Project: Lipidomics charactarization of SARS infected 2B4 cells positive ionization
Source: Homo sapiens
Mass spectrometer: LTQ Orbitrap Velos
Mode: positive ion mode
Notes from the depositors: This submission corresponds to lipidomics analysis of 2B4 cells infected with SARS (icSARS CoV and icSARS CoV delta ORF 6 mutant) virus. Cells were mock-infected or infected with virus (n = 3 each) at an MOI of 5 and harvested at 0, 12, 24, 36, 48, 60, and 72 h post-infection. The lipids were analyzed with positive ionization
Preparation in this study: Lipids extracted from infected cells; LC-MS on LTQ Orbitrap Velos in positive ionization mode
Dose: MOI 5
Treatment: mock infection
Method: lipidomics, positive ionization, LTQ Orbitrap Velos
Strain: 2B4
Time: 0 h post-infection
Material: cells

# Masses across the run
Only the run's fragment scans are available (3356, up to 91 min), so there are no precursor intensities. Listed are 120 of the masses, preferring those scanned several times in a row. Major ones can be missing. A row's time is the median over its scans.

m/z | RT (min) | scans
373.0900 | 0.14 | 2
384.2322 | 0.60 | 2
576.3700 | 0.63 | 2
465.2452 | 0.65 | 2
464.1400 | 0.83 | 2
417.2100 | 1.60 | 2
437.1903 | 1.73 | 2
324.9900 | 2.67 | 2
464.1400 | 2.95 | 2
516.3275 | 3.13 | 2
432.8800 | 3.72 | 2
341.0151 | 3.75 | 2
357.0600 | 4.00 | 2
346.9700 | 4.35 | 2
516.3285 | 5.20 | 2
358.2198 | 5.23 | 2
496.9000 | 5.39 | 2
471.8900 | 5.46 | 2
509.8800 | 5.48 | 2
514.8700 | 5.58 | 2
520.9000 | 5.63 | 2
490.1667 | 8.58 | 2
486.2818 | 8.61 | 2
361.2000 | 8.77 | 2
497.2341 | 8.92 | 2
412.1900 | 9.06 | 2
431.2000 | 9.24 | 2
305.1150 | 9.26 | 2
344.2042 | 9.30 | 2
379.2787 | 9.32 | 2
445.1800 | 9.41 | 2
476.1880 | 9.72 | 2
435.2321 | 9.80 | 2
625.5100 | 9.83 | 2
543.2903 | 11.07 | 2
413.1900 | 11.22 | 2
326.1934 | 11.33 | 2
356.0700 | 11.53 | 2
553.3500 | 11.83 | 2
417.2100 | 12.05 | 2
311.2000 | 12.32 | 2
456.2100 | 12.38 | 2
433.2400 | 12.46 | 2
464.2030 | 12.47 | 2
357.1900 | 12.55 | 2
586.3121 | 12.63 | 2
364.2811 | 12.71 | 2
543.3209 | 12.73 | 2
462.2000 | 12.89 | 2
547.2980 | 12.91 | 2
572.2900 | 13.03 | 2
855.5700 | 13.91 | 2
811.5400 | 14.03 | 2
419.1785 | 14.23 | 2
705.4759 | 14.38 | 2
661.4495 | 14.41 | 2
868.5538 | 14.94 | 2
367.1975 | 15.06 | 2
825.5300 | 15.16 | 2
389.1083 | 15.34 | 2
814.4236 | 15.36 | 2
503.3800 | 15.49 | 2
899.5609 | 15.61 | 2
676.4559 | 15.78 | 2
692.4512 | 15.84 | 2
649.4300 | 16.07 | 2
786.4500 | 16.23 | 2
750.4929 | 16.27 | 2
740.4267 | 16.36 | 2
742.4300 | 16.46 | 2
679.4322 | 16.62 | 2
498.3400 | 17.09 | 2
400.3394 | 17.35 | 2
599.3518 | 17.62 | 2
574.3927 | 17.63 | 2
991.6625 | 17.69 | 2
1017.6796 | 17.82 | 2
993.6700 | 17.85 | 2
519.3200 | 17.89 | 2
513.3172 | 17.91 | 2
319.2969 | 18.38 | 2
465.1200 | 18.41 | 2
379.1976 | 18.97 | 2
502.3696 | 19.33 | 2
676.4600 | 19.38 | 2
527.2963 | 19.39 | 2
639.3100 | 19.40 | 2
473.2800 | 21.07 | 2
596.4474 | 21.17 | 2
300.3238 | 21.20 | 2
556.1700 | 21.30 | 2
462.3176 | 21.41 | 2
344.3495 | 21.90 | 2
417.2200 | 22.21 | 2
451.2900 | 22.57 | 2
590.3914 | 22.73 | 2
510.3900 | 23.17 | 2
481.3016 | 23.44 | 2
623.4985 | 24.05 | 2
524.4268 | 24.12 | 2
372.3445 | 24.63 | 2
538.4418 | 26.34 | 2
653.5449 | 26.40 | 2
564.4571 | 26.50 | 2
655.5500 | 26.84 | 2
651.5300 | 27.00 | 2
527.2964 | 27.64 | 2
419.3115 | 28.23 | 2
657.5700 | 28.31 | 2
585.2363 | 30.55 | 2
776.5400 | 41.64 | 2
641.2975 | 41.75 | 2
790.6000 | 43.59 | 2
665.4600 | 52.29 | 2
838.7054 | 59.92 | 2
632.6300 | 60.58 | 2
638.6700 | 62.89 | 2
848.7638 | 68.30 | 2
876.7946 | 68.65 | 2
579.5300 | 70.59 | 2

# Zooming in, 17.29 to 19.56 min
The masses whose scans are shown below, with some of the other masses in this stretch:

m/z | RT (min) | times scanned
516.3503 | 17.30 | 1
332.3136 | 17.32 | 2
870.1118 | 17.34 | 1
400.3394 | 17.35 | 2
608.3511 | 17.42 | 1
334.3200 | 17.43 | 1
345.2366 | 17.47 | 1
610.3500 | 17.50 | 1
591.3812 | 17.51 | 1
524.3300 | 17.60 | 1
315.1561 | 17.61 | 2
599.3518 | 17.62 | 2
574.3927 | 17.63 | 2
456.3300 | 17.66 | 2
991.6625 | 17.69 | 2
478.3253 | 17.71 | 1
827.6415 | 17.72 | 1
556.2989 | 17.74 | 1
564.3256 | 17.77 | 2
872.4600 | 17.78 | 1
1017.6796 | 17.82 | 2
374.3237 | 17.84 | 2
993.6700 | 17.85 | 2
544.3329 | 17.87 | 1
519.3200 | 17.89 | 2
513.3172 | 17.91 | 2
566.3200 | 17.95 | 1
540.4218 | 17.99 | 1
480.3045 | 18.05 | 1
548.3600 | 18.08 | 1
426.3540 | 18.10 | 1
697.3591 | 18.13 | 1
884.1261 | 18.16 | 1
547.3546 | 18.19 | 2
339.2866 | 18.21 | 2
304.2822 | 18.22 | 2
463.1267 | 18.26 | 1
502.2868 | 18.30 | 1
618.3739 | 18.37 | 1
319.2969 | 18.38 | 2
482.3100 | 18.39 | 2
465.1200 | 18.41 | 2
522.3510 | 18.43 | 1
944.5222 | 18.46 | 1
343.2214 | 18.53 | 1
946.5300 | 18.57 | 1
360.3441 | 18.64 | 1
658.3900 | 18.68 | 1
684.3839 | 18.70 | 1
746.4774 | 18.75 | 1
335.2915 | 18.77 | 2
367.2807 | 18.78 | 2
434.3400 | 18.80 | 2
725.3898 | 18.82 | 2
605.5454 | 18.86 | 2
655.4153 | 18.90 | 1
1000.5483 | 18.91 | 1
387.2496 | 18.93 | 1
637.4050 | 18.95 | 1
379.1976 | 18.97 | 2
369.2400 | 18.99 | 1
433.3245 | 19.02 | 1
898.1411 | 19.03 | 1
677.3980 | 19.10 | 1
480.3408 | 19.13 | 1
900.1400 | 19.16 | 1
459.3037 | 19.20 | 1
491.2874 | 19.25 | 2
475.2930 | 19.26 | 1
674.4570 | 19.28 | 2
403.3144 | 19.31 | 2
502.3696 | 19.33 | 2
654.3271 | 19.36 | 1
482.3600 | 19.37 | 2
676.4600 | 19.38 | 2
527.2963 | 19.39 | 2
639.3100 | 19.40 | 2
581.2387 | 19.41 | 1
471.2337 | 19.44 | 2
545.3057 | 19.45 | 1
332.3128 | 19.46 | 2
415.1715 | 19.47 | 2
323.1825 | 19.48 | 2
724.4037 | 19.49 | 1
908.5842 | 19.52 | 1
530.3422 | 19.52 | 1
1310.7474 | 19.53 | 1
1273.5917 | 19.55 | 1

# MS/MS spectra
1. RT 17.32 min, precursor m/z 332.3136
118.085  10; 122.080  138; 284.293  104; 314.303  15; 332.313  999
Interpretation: Tentative composition C19H42NO3+.
Peak formulas, by exact mass: 118.085: C5H12NO2+; 122.080: C4H12NO3+; 284.293: C18H38NO+ loss of CH4O2; 314.303: C19H40NO2+ loss of H2O; 332.313: C19H42NO3+ (precursor)

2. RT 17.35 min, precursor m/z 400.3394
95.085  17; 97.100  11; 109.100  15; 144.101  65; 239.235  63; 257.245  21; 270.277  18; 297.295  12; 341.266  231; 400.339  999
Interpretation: [M]+ of C23H46NO4. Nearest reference: CAR 16:0; the fit is partial. (acylcarnitine).
Peak formulas, by exact mass: 144.101: C7H14NO2+; 239.235: C16H31O+; 257.245: C16H33O2+; 341.266: C20H37O4+ loss of C3H9N; 400.339: C23H46NO4+ (precursor)

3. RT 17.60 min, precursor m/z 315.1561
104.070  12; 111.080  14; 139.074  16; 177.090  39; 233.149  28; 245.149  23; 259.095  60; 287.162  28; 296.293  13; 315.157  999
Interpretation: Tentative composition C19H23O4+. A better scan would help confirm this.
Peak formulas, by exact mass: 111.080: C7H11O+; 139.074: C8H11O2+; 177.090: C11H13O2+; 259.095: C15H15O4+ loss of C4H8; 287.162: C18H23O3+ loss of CO; 315.157: C19H23O4+ (precursor)

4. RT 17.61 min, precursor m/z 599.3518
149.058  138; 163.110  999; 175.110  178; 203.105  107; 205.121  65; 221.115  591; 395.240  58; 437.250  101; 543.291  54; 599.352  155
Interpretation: Candidate ion formulas, none certain: C35H51O8+ 0.68. Top candidate: [M+H]+ of C35H50O8. If C35H51O8+: fragment formulas: 543.291 C31H43O8+, 437.250 C24H37O7+, 395.240 C22H35O6+, 221.115 C13H17O3+, 205.121 C13H17O2+, 203.105 C13H15O2+, 175.110 C12H15O+, 163.110 C11H15O+, 149.058 C9H9O2+.

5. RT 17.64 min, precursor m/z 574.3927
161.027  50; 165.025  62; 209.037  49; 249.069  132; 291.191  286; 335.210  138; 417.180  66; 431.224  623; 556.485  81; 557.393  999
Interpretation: Composition C30H56NO9+; not identified further. A better scan would help confirm this.

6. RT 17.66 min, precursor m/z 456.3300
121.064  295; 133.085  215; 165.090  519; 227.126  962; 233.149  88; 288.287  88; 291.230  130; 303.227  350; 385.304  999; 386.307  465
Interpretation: Small ions: 133.085 C6H13O3+, 121.064 C8H9O+. Commonly read as 133.085 (polyethylene glycol unit), though other structures fit.

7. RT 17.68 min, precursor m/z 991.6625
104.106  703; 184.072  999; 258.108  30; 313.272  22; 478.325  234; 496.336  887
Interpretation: Composition C48H101N2O14P2+; not identified further. Class: Glycerophospholipids.
Peak formulas, by exact mass: 104.106: C5H14NO+; 184.072: C5H15NO4P+; 478.325: C24H49NO6P+; 496.336: C24H51NO7P+

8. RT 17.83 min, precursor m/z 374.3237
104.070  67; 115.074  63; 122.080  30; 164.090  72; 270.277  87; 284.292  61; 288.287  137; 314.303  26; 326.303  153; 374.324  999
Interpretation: Tentative composition C21H44NO4+.
Peak formulas, by exact mass: 104.070: C4H10NO2+; 115.074: C6H11O2+; 122.080: C4H12NO3+; 164.090: C6H14NO4+; 270.277: C17H36NO+; 284.292: C18H38NO+ loss of C3H6O3; 288.287: C17H38NO2+ loss of C4H6O2; 314.303: C19H40NO2+ loss of C2H4O2; 326.303: C20H40NO2+ loss of CH4O2; 374.324: C21H44NO4+ (precursor)

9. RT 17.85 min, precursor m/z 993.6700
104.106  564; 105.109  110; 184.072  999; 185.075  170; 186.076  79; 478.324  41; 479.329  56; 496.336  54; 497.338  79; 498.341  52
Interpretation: Tentative composition C48H101N2O14P2+. What was isolated is the M+2 isotope of that ion.

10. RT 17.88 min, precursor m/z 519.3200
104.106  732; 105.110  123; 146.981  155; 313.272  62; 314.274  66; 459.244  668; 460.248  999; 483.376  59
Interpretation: Composition C24H50NNaO7P+; not identified further. Class: Glycerophospholipids. What was isolated is the M+1 isotope of that ion.

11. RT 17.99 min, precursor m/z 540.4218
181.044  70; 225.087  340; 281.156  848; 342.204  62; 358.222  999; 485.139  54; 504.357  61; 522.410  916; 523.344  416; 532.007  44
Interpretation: Tentative composition C31H58NO6+.

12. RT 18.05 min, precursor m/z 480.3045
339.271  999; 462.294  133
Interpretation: Composition C23H47NO7P+; not identified further. A better scan would help confirm this.

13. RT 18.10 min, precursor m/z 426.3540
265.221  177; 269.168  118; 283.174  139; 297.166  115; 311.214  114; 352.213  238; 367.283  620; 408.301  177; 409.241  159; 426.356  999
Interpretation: Tentative composition C25H48NO4+.

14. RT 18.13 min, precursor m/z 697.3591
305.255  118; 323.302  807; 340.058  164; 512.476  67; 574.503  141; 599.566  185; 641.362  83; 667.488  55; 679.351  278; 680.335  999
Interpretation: Neutral losses: NH3 to 680.335. Candidate ion formulas, none certain: C36H54N2NaO10+ 0.61. Top candidate: [M+Na]+ of C36H54N2O10. If C36H54N2NaO10+: assigned product ions: 680.335 C36H51NNaO10+, 679.351 C36H52N2NaO9+, 641.362 C35H54NaO9+, 323.302 C18H40N2NaO+.

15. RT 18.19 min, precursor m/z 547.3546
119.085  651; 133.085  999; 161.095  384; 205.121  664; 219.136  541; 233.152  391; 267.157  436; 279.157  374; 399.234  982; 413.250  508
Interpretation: Small ions: 133.085 C6H13O3+, 119.085 C9H11+. Commonly read as 133.085 (polyethylene glycol unit), though other structures fit. Candidate ion formulas, none certain: C27H51N2O9+ 0.45.

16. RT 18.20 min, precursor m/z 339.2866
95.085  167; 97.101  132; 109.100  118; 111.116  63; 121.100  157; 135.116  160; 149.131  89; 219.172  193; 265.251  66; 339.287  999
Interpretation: Composition C21H39O3+; not identified further.
Peak formulas, by exact mass: 95.085: C7H11+; 97.101: C7H13+; 109.100: C8H13+; 111.116: C8H15+; 121.100: C9H13+; 135.116: C10H15+; 149.131: C11H17+; 265.251: C18H33O+ loss of C3H6O2; 339.287: C21H39O3+ (precursor)

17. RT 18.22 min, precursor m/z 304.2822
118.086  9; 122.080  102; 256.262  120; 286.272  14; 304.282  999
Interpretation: [M+H]+ of C17H37NO3; a weak lead is N,N-bis(2-hydroxyethyl)tridecan-1-amine oxide, CCCCCCCCCCCCC[N+]([O-])(CCO)CCO or something close to it. Class: Organonitrogen compounds.
Peak formulas, by exact mass: 118.086: C5H12NO2+; 122.080: C4H12NO3+; 256.262: C16H34NO+ loss of CH4O2; 286.272: C17H36NO2+ loss of H2O; 304.282: C17H38NO3+ (precursor)
Candidates for C17H37NO3 [M+H]+, with the chance of each: N,N-bis(2-hydroxyethyl)tridecan-1-amine oxide, CCCCCCCCCCCCC[N+]([O-])(CCO)CCO: 0.39; other: 0.61

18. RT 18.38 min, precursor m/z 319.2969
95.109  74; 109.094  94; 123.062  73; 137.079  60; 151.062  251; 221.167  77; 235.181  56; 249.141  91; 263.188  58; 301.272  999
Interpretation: Composition C22H39O+; not identified further. A better scan would help confirm this. Some main peaks are unassigned, so the spectrum may be mixed.

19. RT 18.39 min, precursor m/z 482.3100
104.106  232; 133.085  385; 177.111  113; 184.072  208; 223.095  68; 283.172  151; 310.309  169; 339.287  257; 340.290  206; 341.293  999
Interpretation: Neutral losses: C2H8NO4P to 341.293. Small ions: 133.085 C6H13O3+, 104.106 C5H14NO+. Commonly read as 133.085 (polyethylene glycol unit), 104.106 (choline), though other structures fit.

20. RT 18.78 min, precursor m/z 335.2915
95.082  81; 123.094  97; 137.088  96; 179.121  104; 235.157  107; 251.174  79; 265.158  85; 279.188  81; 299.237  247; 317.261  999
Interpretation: Composition C22H39O2+; not identified further. A better scan would help confirm this. Some main peaks are unassigned, so the spectrum may be mixed.

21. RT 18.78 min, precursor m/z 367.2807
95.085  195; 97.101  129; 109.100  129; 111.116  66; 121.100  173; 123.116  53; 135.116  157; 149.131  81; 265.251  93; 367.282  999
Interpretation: Composition C22H39O4+; not identified further.
Peak formulas, by exact mass: 95.085: C7H11+; 97.101: C7H13+; 109.100: C8H13+; 111.116: C8H15+; 121.100: C9H13+; 123.116: C9H15+; 135.116: C10H15+; 149.131: C11H17+; 265.251: C18H33O+; 367.282: C22H39O4+ (precursor)

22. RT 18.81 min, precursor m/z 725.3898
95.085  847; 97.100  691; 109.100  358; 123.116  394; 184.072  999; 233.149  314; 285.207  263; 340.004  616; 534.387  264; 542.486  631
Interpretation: Small ions: 123.116 C9H15+, 109.100 C8H13+, 97.100 C7H13+, 95.085 C7H11+.

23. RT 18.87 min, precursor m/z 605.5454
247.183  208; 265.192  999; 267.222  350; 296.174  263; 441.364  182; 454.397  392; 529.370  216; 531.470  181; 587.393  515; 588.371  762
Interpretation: Composition C39H73O4+; not identified further. A better scan would help confirm this.

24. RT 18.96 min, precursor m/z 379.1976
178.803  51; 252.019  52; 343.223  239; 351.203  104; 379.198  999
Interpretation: Tentative composition C20H33ClNaO3+.
Peak formulas, by exact mass: 343.223: C20H32NaO3+ loss of HCl; 351.203: C19H33ClNaO2+ loss of CO; 379.198: C20H33ClNaO3+ (precursor)

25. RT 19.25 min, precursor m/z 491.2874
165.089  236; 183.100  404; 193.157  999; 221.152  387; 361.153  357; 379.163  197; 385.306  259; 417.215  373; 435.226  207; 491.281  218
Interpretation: Neutral losses: C4H8 to 435.226. Candidate ion formulas, none certain: C30H39N2O4+ 0.58. Top candidate: [M+H]+ of C30H38N2O4. If C30H39N2O4+: peaks explained: 435.226 C26H31N2O4+, 417.215 C26H29N2O3+, 379.163 C22H23N2O4+, 361.153 C22H21N2O3+, 221.152 C14H21O2+, 193.157 C13H21O+, 183.100 C10H15O3+, 165.089 C10H13O2+.

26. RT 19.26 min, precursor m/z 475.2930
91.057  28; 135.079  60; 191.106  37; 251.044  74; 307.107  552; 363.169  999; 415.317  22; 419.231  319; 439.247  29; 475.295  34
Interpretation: Likely formula C28H43O4P ([M+H]+, ion C28H44O4P+). Class: Organic phosphoric acids and derivatives.
Peak formulas, by exact mass: 135.079: C9H11O+; 251.044: C12H12O4P+; 307.107: C16H20O4P+; 363.169: C20H28O4P+; 419.231: C24H36O4P+ loss of C4H8; 475.295: C28H44O4P+ (precursor)
Candidates for C28H43O4P [M+H]+, with the chance of each: bis(2,4-ditert-butylphenyl) hydrogen phosphate, CC(C)(C)c1ccc(OP(=O)(O)Oc2ccc(C(C)(C)C)cc2C(C)(C)C)c(C(C)(C)C)c1: 0.35; other: 0.65

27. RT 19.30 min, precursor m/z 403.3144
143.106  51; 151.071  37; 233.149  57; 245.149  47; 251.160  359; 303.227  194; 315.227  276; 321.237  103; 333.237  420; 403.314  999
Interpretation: Small ions: 143.106 C8H15O2+. Candidate ion formulas, none certain: C24H44NaO3+ 0.09.

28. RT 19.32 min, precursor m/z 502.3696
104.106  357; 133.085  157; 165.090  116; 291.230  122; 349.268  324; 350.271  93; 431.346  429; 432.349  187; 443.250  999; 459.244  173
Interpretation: Tentative composition C27H52NO7+. Some main peaks are unassigned, so the spectrum may be mixed.

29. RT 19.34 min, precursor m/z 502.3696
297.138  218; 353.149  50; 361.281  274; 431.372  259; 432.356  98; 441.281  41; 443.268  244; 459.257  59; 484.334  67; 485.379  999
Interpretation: Tentative composition C27H52NO7+. A better scan would help confirm this. Some main peaks are unassigned, so the spectrum may be mixed.

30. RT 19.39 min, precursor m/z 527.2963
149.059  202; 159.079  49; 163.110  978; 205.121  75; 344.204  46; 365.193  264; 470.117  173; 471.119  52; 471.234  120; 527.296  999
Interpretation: Likely formula C31H42O7 ([M+H]+, ion C31H43O7+).
Peak formulas, by exact mass: 149.059: C9H9O2+; 159.079: C11H11O+; 163.110: C11H15O+; 205.121: C13H17O2+; 365.193: C20H29O6+; 471.234: C27H35O7+ loss of C4H8; 527.296: C31H43O7+ (precursor)
Candidates, with the chance of each: CC(C)(C)c1cc(CCC(=O)OCC2(COC(=O)CCc3ccc(O)c(C(C)(C)C)c3)COC2)ccc1O as [M+H]+ (in silico): 0.17; CC(C)(C)c1cc(CCC(=O)OCC(CO)(CO)COC(=O)CCc2ccc(O)c(C(C)(C)C)c2)ccc1O as [M+H-H2O]+: 0.10; other: 0.73

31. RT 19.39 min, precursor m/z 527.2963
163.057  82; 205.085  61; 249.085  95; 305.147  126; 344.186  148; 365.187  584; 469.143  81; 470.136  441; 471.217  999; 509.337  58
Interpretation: Tentative composition C31H43O7+. A better scan would help confirm this. Some main peaks are unassigned, so the spectrum may be mixed.

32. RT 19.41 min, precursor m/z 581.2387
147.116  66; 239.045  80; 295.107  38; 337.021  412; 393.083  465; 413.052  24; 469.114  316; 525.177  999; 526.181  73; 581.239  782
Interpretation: Neutral losses: C4H8 to 525.177. Small ions: 147.116 C11H15+.

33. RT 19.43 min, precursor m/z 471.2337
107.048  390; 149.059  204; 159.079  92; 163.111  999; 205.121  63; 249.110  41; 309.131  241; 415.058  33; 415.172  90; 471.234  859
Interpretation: Likely formula C27H34O7 ([M+H]+, ion C27H35O7+).
Peak formulas, by exact mass: 107.048: C7H7O+; 149.059: C9H9O2+; 159.079: C11H11O+; 163.111: C11H15O+; 205.121: C13H17O2+; 249.110: C14H17O4+; 309.131: C16H21O6+; 415.172: C23H27O7+ loss of C4H8; 471.234: C27H35O7+ (precursor)
Candidates for C27H34O7 [M+H]+, with the chance of each: CC(C)(C)c1cc(CCC(=O)OCC2(COC(=O)CCc3ccc(O)cc3)COC2)ccc1O (in silico): 0.17; other: 0.83

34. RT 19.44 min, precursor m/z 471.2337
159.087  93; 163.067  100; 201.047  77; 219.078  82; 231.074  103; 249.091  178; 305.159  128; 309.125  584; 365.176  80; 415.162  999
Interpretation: Composition C27H35O7+; not identified further. A better scan would help confirm this. Some main peaks are unassigned, so the spectrum may be mixed.

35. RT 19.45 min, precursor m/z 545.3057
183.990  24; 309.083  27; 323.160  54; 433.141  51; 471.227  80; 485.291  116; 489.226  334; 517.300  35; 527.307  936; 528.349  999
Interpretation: Tentative composition C31H45O8+. This ion alone may not settle the call. Some main peaks are unassigned, so the spectrum may be mixed.

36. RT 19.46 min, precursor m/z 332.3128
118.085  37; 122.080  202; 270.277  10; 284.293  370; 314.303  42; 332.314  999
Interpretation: Likely formula C19H41NO3 ([M+H]+, ion C19H42NO3+).
Peak formulas, by exact mass: 118.085: C5H12NO2+; 122.080: C4H12NO3+; 284.293: C18H38NO+ loss of CH4O2; 314.303: C19H40NO2+ loss of H2O; 332.314: C19H42NO3+ (precursor)
Candidates for C19H41NO3 [M+H]+, with the chance of each: CCCCCCCCCCCCCCC[N+]([O-])(CCO)CCO (in silico): 0.20; other: 0.80

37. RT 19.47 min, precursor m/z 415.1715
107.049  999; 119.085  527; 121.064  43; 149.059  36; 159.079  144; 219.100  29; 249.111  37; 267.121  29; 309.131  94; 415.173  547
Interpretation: Composition C23H27O7+; not identified further. A better scan would help confirm this.
Peak formulas, by exact mass: 107.049: C7H7O+; 119.085: C9H11+; 121.064: C8H9O+; 159.079: C11H11O+; 309.131: C16H21O6+; 415.173: C23H27O7+ (precursor)

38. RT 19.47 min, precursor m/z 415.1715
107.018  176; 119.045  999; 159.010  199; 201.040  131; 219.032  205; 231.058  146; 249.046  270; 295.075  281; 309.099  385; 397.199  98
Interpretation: Composition C23H27O7+; not identified further. A better scan would help confirm this. Some main peaks are unassigned, so the spectrum may be mixed.

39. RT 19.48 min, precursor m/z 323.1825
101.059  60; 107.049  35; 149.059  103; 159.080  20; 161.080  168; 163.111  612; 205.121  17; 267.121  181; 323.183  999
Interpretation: Tentative composition C18H27O5+.
Peak formulas, by exact mass: 101.059: C5H9O2+; 107.049: C7H7O+; 149.059: C9H9O2+; 161.080: C7H13O4+; 163.111: C11H15O+; 267.121: C14H19O5+ loss of C4H8; 323.183: C18H27O5+ (precursor)
Candidates for C18H26O5 [M+H]+, with the chance of each: CC(C)(C)c1cc(CCC(=O)OCC2(CO)COC2)ccc1O (in silico): 0.14; other: 0.86

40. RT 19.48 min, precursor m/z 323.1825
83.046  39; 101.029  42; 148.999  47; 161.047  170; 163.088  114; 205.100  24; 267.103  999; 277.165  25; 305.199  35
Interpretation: Tentative composition C18H27O5+. A better scan would help confirm this. Some main peaks are unassigned, so the spectrum may be mixed.

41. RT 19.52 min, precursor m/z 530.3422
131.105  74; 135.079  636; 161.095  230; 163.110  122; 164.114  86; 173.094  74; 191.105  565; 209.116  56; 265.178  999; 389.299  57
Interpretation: Small ions: 135.079 C9H11O+.

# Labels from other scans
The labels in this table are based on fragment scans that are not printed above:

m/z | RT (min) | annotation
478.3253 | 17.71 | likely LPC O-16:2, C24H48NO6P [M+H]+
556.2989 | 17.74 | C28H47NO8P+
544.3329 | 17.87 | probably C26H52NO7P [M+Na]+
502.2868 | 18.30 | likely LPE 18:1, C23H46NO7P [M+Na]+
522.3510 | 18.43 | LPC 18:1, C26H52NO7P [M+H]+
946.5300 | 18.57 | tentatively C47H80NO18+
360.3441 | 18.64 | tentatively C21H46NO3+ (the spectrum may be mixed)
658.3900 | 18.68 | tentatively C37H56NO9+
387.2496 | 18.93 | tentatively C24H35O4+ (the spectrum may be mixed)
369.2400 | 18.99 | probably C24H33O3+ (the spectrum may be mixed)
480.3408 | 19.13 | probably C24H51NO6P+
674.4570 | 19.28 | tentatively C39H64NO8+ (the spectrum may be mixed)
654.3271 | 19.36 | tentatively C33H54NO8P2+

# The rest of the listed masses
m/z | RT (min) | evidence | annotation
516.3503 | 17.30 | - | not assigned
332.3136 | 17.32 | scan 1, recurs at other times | tentatively C19H42NO3+ (perhaps background, or a peak's tail)
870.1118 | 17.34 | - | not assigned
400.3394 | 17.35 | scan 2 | tentatively CAR 16:0 or an isomer, C23H46NO4 [M]+
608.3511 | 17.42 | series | probably a PEG-type polymer or detergent, one of a series with steps of C2H4O
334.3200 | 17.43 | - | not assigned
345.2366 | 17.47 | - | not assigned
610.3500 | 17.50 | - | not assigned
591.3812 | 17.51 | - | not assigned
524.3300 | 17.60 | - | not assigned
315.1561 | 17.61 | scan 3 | tentatively C19H23O4+
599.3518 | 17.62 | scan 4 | not assigned
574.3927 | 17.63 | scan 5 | probably C30H56NO9+
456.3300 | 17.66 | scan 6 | not assigned
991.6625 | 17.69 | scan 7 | C48H101N2O14P2+
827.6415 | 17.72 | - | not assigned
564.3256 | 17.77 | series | probably a PEG-type polymer or detergent, one of a series with steps of C2H4O
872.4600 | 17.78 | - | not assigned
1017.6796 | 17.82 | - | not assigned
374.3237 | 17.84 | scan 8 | tentatively C21H44NO4+
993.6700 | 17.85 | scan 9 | perhaps an isotope peak of C48H101N2O14P2+
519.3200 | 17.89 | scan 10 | perhaps an isotope peak of C24H50NNaO7P+
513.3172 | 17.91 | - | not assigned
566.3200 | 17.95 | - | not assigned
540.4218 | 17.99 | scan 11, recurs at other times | tentatively C31H58NO6+ (perhaps background, or a peak's tail)
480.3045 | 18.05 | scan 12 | probably C23H47NO7P+
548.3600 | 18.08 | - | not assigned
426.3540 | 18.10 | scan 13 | tentatively C25H48NO4+
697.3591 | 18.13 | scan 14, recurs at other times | not assigned (perhaps background, or a peak's tail)
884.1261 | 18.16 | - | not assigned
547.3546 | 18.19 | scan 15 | not assigned
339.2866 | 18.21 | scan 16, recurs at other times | C21H39O3+ (perhaps background, or a peak's tail)
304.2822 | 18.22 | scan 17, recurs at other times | tentatively N,N-bis(2-hydroxyethyl)tridecan-1-amine oxide or an isomer, C17H37NO3 [M+H]+, usually a lab contaminant (perhaps background, or a peak's tail)
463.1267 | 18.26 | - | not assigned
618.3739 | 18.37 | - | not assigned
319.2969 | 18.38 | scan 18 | probably C22H39O+ (the spectrum may be mixed)
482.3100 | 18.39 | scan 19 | not assigned
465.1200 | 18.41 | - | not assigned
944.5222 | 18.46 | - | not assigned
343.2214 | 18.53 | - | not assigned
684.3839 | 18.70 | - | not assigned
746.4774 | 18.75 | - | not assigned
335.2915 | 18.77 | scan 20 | probably C22H39O2+ (the spectrum may be mixed)
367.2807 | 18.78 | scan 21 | C22H39O4+
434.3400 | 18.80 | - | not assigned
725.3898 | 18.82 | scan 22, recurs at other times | not assigned (perhaps background, or a peak's tail)
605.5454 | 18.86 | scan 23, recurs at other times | probably C39H73O4+ (perhaps background, or a peak's tail)
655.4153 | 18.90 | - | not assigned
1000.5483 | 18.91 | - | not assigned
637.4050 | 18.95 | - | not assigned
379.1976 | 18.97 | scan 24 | tentatively C20H33ClNaO3+
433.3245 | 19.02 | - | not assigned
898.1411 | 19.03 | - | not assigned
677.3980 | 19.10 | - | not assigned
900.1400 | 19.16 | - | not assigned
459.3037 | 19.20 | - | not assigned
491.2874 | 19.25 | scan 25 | not assigned
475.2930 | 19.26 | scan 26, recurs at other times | probably C28H43O4P [M+H]+ (perhaps background, or a peak's tail)
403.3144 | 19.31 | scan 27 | not assigned
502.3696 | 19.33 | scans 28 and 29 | tentatively C27H52NO7+ (the spectrum may be mixed)
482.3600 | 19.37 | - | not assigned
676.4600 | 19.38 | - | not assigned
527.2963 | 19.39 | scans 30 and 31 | probably C31H42O7 [M+H]+
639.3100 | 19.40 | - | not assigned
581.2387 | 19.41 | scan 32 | not assigned
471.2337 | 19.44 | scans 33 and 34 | probably C27H34O7 [M+H]+
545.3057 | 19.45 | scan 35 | tentatively C31H45O8+ (the spectrum may be mixed)
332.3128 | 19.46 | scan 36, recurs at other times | probably C19H41NO3 [M+H]+ (perhaps background, or a peak's tail)
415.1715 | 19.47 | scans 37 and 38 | probably C23H27O7+
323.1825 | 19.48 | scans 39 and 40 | tentatively C18H27O5+
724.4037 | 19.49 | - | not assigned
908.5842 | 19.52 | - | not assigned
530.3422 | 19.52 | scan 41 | not assigned
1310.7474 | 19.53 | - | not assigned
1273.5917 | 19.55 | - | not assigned